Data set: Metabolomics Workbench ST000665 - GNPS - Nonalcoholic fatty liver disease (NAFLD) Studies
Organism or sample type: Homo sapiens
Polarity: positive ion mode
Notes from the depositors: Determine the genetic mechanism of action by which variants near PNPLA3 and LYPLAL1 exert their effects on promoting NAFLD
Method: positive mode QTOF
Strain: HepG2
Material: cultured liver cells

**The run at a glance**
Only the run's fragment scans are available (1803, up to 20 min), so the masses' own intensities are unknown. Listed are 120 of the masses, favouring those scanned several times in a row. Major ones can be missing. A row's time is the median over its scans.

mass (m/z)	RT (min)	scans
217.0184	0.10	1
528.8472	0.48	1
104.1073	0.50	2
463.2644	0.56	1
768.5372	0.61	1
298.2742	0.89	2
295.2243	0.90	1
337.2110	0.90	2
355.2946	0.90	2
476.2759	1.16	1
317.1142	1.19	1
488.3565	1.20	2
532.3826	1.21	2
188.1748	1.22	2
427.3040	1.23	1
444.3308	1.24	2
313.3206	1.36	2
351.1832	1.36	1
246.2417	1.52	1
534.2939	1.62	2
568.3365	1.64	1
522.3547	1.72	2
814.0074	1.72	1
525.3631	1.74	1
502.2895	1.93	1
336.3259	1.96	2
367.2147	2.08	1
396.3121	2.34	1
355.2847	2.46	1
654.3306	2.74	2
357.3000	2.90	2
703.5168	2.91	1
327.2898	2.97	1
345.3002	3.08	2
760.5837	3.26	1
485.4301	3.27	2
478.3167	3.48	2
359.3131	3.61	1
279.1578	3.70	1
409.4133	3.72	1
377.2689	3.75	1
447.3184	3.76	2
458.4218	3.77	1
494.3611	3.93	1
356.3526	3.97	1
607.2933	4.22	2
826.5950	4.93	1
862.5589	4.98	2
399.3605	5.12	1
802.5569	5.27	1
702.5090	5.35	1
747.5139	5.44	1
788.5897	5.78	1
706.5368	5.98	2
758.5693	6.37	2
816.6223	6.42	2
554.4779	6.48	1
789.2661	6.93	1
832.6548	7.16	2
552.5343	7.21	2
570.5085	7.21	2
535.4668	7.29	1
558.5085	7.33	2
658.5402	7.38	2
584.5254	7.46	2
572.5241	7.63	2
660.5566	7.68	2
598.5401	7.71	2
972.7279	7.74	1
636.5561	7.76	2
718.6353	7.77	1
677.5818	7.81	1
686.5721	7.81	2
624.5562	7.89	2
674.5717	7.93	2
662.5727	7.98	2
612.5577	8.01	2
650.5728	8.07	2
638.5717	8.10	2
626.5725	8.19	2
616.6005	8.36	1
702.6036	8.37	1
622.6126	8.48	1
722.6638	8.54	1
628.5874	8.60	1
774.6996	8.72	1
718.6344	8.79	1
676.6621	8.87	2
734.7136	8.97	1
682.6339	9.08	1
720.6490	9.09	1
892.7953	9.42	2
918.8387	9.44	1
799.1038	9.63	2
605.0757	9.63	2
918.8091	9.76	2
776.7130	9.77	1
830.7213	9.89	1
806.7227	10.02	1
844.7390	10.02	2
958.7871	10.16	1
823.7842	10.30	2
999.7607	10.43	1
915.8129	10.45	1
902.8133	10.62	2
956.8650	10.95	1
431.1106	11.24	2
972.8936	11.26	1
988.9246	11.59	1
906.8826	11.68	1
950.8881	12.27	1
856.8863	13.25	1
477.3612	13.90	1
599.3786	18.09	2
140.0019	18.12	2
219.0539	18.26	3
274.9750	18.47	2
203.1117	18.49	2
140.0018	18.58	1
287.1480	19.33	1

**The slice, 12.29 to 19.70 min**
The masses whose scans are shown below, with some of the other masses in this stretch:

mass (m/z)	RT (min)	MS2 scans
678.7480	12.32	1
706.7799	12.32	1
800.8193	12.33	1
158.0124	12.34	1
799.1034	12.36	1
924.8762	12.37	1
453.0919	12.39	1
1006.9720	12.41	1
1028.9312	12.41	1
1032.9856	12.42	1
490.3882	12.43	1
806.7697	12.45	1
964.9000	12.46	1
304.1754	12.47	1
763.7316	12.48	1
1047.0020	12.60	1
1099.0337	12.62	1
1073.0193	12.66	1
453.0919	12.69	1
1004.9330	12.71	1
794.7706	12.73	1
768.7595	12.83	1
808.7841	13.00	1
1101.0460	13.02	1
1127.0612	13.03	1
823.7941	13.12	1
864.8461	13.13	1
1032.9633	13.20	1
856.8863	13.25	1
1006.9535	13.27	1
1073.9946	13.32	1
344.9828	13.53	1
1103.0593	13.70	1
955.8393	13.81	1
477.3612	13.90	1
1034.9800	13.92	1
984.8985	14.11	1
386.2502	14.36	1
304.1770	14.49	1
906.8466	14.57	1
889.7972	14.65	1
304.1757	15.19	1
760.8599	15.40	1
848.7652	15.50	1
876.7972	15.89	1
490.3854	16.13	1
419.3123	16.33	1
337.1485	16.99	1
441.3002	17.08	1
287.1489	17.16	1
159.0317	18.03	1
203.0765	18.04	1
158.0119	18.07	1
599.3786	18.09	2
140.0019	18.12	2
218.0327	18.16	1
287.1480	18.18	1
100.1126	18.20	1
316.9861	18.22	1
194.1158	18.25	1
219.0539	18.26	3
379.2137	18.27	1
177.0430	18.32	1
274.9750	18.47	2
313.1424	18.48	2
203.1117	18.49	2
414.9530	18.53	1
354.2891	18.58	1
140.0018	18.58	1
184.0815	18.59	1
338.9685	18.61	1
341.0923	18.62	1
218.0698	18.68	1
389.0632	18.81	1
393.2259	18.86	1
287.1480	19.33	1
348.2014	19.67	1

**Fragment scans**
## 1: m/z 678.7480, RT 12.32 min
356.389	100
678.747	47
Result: Candidate ion formulas, none certain: C46H96NO+, score 0.72. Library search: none.

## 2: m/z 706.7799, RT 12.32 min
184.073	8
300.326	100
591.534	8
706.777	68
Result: Candidate ion formulas, none certain: C48H100NO+, score 0.62. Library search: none.

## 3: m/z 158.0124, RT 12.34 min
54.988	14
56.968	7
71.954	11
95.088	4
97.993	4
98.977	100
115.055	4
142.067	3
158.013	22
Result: Reads as inorganic or metal-containing ion. Estimated probability 0.80.

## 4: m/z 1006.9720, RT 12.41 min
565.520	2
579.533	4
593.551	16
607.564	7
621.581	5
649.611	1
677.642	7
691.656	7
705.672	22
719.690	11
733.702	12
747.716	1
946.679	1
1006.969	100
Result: [M+NH4]+ of TG 61:0, C64H124O6 (rule-based lipid annotation).
Annotated peaks: 1006.969 = C64H128NO6+ precursor; 719.690 = C47H91O4+; 705.672 = C46H89O4+; 691.656 = C45H87O4+; 677.642 = C44H85O4+; 649.611 = C42H81O4+; 621.581 = C40H77O4+; 607.564 = C39H75O4+; 593.551 = C38H73O4+; 579.533 = C37H71O4+; 565.520 = C36H69O4+

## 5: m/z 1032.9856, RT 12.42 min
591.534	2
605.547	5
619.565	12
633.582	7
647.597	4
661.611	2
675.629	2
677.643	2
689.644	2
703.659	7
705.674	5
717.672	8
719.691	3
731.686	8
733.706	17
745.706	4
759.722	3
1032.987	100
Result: Best ion formula, uncertain: C66H130NO6+.
Annotated peaks: 1032.987 = C66H130NO6+ precursor; 759.722 = C50H95O4+; 745.706 = C49H93O4+; 733.706 = C48H93O4+; 719.691 = C47H91O4+; 717.672 = C47H89O4+; 705.674 = C46H89O4+; 703.659 = C46H87O4+; 689.644 = C45H85O4+; 677.643 = C44H85O4+; 675.629 = C44H83O4+; 661.611 = C43H81O4+; 647.597 = C42H79O4+; 633.582 = C41H77O4+; 619.565 = C40H75O4+; 605.547 = C39H73O4+; 591.534 = C38H71O4+

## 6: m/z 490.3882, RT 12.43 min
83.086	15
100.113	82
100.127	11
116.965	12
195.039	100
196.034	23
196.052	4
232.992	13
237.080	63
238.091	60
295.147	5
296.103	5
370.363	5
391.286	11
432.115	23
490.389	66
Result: Low-mass fragments fit 100.113 C6H14N+, 83.086 C6H11+. Formula: undetermined. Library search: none.

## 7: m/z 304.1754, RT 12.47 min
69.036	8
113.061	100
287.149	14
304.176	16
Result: Ion formula C14H26NO6+; adduct and structure open. Estimated probability 1.00. Likely class: Carboxylic acids and derivatives.
Annotated peaks: 304.176 = C14H26NO6+ precursor; 287.149 = C14H23O6+ loss of NH3; 113.061 = C6H9O2+

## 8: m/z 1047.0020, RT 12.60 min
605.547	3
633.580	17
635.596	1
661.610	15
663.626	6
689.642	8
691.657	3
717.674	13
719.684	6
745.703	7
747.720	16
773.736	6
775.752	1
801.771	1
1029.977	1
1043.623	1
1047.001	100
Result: Ion formula C67H132NO6+; adduct and structure open. Estimated probability 0.93. Likely class: Glycerolipids.
Annotated peaks: 1047.001 = C67H132NO6+ precursor; 1029.977 = C67H129O6+ loss of NH3; 775.752 = C51H99O4+; 773.736 = C51H97O4+; 747.720 = C49H95O4+; 745.703 = C49H93O4+; 717.674 = C47H89O4+; 691.657 = C45H87O4+; 689.642 = C45H85O4+; 663.626 = C43H83O4+; 661.610 = C43H81O4+; 635.596 = C41H79O4+; 633.580 = C41H77O4+; 605.547 = C39H73O4+

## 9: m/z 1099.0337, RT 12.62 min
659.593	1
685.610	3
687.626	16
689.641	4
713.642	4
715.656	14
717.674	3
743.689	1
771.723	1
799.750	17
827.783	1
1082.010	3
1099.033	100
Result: Likely formula C71H132O6 ([M+NH4]+, ion C71H136NO6+). Estimated probability 0.99. Likely class: Glycerolipids.
Annotated peaks: 1099.033 = C71H136NO6+ precursor; 1082.010 = C71H133O6+ loss of NH3; 827.783 = C55H103O4+; 799.750 = C53H99O4+; 771.723 = C51H95O4+; 743.689 = C49H91O4+; 717.674 = C47H89O4+; 715.656 = C47H87O4+; 713.642 = C47H85O4+; 689.641 = C45H85O4+; 687.626 = C45H83O4+; 685.610 = C45H81O4+

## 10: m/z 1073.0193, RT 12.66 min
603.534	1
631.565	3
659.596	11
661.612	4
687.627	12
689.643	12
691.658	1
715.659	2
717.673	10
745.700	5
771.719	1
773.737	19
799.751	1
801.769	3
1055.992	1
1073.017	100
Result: Ion formula C69H134NO6+; adduct and structure open. Estimated probability 0.92. Likely class: Glycerolipids.
Annotated peaks: 1073.017 = C69H134NO6+ precursor; 1055.992 = C69H131O6+ loss of NH3; 801.769 = C53H101O4+; 799.751 = C53H99O4+; 773.737 = C51H97O4+; 745.700 = C48H91NO4+•; 717.673 = C47H89O4+; 715.659 = C47H87O4+; 689.643 = C45H85O4+; 687.627 = C45H83O4+; 661.612 = C43H81O4+; 659.596 = C43H79O4+; 631.565 = C41H75O4+; 603.534 = C39H71O4+

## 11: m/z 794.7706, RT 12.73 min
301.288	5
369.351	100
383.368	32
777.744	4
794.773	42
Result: Precursor ion composition C54H100NO2+; no structure assigned.
Annotated peaks: 794.773 = C54H100NO2+ precursor; 777.744 = C54H97O2+ loss of NH3; 383.368 = C28H47+; 369.351 = C27H45+; 301.288 = C22H37+

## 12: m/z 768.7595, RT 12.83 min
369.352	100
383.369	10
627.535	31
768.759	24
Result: [M+NH4]+ of C52H94O2: CCCCCCCCCCCCCCCCCCCCCCCCC(=O)OC1CCC2(C)C(=CCC3C2CCC2(C)C(C(C)CCCC(C)C)CCC32)C1, or an isomer much like it. Estimated probability 0.94. Likely class: Steroids and steroid derivatives.
Candidates for C52H94O2 [M+NH4]+, with the chance of each: 0.20 CCCCCCCCCCCCCCCCCCCCCCCCC(=O)OC1CCC2(C)C(=CCC3C2CCC2(C)C(C(C)CCCC(C)C)CCC32)C1; 0.80 none of these
Annotated peaks: 768.759 = C52H98NO2+ precursor; 383.369 = C28H47+; 369.352 = C27H45+

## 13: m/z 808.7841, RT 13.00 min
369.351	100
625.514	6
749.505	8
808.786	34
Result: Tentatively the lipid CE 28:1 (C55H98O2, [M+NH4]+). Estimated probability 0.63.
Annotated peaks: 808.786 = C55H102NO2+ precursor; 369.351 = C27H45+

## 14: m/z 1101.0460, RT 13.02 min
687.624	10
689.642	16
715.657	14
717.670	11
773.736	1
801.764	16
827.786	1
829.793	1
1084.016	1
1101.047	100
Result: Ion formula C71H138NO6+; adduct and structure open.

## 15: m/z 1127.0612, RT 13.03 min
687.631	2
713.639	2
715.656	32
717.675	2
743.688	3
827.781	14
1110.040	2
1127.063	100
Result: Likely formula C73H136O6 ([M+NH4]+, ion C73H140NO6+). Estimated probability 0.85.
Annotated peaks: 1127.063 = C73H140NO6+ precursor; 1110.040 = C73H137O6+ loss of NH3; 827.781 = C55H103O4+; 743.688 = C49H91O4+; 717.675 = C47H89O4+; 715.656 = C47H87O4+; 687.631 = C45H83O4+

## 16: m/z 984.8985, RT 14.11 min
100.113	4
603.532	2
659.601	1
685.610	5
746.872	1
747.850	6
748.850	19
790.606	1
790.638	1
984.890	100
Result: Best ion formula, uncertain: C63H118NO6+.

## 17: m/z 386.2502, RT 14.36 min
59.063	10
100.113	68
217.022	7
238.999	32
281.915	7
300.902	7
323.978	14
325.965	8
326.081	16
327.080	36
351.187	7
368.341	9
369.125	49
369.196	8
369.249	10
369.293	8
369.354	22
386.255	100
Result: Low-mass fragments fit 100.113 C6H14N+. Formula: undetermined. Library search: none.

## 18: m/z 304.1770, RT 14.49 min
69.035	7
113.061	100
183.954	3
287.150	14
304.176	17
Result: [M+NH4]+ of C14H22O6; a weak lead is C=C(C)C(=O)OCCOCCOCCOC(=O)C(=C)C or something close to it. Estimated probability 0.52. Likely class: Carboxylic acids and derivatives.
Candidates for C14H22O6 [M+NH4]+, with the chance of each: 0.47 C=C(C)C(=O)OCCOCCOCCOC(=O)C(=C)C; 0.53 none of these
Annotated peaks: 304.176 = C14H26NO6+ precursor; 287.150 = C14H23O6+ loss of NH3; 113.061 = C6H9O2+

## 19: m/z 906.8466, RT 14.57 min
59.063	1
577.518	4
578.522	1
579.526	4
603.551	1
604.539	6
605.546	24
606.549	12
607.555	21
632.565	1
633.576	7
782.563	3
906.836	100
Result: Ion formula C57H112NO6+; adduct and structure open. Estimated probability 1.00. Likely class: Glycerolipids.
Annotated peaks: 577.518 = C37H69O4+

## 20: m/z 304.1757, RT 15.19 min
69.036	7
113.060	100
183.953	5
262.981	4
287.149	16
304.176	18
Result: [M+NH4]+ of C14H22O6; a weak lead is C=C(C)C(=O)OCCOCCOCCOC(=O)C(=C)C or something close to it. Estimated probability 0.52. Likely class: Carboxylic acids and derivatives.
Candidates for C14H22O6 [M+NH4]+, with the chance of each: 0.47 C=C(C)C(=O)OCCOCCOCCOC(=O)C(=C)C; 0.53 none of these
Annotated peaks: 304.176 = C14H26NO6+ precursor; 287.149 = C14H23O6+ loss of NH3; 113.060 = C6H9O2+

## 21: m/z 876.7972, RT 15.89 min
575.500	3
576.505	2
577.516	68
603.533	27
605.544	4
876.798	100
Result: Level 3: TG 52:2 | C55H102O6 | [M+NH4]+.
Annotated peaks: 876.798 = C55H106NO6+ precursor; 603.533 = C39H71O4+; 577.516 = C37H69O4+

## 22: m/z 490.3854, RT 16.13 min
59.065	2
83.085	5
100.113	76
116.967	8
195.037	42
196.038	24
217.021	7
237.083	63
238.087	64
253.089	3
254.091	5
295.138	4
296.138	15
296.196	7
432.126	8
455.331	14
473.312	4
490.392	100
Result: Low-mass fragments fit 100.113 C6H14N+, 83.085 C6H11+. Formula: undetermined. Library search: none.

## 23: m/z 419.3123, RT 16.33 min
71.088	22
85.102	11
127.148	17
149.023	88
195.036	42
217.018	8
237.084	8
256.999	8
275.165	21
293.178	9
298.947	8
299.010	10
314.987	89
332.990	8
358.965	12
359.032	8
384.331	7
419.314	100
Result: Ion formula C26H43O4+; adduct and structure open.

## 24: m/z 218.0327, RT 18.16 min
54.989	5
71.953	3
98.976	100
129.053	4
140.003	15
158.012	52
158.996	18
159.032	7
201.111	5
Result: Reads as calcium adduct ion (CaC6H12NO5+). Estimated probability 0.62.

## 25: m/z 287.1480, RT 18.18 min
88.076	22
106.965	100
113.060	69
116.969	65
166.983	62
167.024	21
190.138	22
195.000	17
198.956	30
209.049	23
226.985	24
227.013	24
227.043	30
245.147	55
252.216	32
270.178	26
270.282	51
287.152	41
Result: Best ion formula, uncertain: C14H23O6+. This scan alone may not settle the call.

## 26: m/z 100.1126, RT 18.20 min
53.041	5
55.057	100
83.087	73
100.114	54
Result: Ion formula C6H14N+; adduct and structure open.

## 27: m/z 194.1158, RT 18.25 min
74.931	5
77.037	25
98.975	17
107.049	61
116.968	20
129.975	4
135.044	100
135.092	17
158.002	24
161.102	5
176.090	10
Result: Losses from the precursor: C3H9N to 135.044. Low-mass fragments fit 135.092 C8H11N2+. Formula: undetermined. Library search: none.

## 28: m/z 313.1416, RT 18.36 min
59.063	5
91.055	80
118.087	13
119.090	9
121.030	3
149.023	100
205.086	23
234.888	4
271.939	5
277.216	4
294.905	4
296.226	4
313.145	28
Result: [M+H]+ of C19H20O4; a weak lead is Benzyl butyl phthalate, CCCCOC(=O)c1ccccc1C(=O)OCc1ccccc1 or something close to it. The call may need more than this one scan. Estimated probability 0.50.
Annotated peaks: 313.145 = C19H21O4+ precursor; 205.086 = C12H13O3+; 149.023 = C8H5O3+; 91.055 = C7H7+

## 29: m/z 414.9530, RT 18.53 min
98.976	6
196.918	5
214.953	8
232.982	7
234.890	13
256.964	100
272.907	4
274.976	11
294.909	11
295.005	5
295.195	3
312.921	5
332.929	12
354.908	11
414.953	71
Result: Reads as inorganic or metal-containing ion. Estimated probability 0.80.

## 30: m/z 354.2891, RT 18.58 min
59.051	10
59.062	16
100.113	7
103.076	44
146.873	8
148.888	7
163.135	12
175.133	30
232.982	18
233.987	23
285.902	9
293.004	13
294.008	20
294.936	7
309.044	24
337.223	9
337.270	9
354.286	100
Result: Low-mass fragments fit 103.076 C5H11O2+, 100.113 C6H14N+. Formula: undetermined. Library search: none.

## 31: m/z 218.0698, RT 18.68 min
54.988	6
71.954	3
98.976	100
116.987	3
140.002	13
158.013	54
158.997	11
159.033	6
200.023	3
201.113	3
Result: Reads as calcium adduct ion (CaC7H16NO4+). Estimated probability 0.62.

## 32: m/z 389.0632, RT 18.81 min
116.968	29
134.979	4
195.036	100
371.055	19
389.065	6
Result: The ion at 195.036 would be the monomer if this is a proton-bound dimer. Losses from the precursor: H2O to 371.055. Formula: undetermined. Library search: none.

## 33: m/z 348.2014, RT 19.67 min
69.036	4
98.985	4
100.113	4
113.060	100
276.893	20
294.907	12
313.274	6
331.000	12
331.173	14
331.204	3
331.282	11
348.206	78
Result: Candidate ion formulas, none certain: C16H30NO7+, score 0.35. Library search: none.

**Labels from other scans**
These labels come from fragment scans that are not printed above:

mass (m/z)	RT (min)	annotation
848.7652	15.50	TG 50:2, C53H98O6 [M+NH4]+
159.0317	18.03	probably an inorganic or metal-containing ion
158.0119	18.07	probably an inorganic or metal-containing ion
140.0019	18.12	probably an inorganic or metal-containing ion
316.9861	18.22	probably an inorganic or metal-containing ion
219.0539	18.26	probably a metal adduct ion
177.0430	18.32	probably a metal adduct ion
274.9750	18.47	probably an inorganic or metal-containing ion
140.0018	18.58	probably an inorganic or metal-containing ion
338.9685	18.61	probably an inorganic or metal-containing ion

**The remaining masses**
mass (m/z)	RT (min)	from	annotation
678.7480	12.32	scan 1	not assigned
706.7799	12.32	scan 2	not assigned
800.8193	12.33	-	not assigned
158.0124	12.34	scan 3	probably an inorganic or metal-containing ion
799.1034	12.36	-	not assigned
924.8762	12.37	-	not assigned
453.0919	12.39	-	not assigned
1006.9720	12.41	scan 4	TG 61:0, C64H124O6 [M+NH4]+
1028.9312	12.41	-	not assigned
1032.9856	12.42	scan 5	tentatively C66H130NO6+
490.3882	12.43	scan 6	not assigned
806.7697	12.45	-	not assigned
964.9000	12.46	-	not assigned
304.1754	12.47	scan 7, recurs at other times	C14H26NO6+ (perhaps background, or a peak's tail)
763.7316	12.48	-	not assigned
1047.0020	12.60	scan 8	C67H132NO6+
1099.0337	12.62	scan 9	probably C71H132O6 [M+NH4]+
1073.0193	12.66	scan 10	C69H134NO6+
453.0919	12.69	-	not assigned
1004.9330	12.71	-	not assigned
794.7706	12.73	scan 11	C54H100NO2+
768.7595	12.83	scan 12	CCCCCCCCCCCCCCCCCCCCCCCCC(=O)OC1CCC2(C)C(=CCC3C2CCC2(C)C(C(C)CCCC(C)C)CCC32)C1 or an isomer, C52H94O2 [M+NH4]+
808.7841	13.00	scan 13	tentatively CE 28:1, C55H98O2 [M+NH4]+
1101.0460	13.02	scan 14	probably C71H138NO6+
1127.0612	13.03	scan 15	probably C73H136O6 [M+NH4]+
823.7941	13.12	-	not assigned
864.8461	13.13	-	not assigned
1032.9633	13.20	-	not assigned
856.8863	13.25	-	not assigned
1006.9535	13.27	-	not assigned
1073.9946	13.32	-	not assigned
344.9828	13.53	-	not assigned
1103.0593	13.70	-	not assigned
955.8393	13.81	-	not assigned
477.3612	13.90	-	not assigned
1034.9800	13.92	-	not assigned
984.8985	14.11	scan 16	tentatively C63H118NO6+
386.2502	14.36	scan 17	not assigned
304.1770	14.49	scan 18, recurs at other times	tentatively C=C(C)C(=O)OCCOCCOCCOC(=O)C(=C)C or an isomer, C14H22O6 [M+NH4]+, usually a lab contaminant (perhaps background, or a peak's tail)
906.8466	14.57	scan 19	C57H112NO6+
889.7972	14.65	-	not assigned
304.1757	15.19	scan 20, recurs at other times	tentatively C=C(C)C(=O)OCCOCCOCCOC(=O)C(=C)C or an isomer, C14H22O6 [M+NH4]+, usually a lab contaminant (perhaps background, or a peak's tail)
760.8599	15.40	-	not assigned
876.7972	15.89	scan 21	TG 52:2, C55H102O6 [M+NH4]+
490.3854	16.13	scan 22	not assigned
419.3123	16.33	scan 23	probably C26H43O4+
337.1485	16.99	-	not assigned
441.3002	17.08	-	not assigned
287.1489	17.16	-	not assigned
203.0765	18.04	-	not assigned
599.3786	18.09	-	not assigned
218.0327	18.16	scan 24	probably a calcium adduct ion
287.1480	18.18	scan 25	tentatively C14H23O6+
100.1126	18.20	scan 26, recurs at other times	probably C6H14N+ (perhaps background, or a peak's tail)
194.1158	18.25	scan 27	not assigned
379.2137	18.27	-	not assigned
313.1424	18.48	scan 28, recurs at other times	tentatively Benzyl butyl phthalate or an isomer, C19H20O4 [M+H]+, usually a lab contaminant (perhaps background, or a peak's tail)
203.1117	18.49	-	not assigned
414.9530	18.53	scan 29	probably an inorganic or metal-containing ion
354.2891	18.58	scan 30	not assigned
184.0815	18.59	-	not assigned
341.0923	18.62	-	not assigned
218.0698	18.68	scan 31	probably a calcium adduct ion
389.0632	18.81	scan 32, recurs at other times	not assigned (perhaps background, or a peak's tail)
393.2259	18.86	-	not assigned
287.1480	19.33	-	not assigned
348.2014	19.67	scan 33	not assigned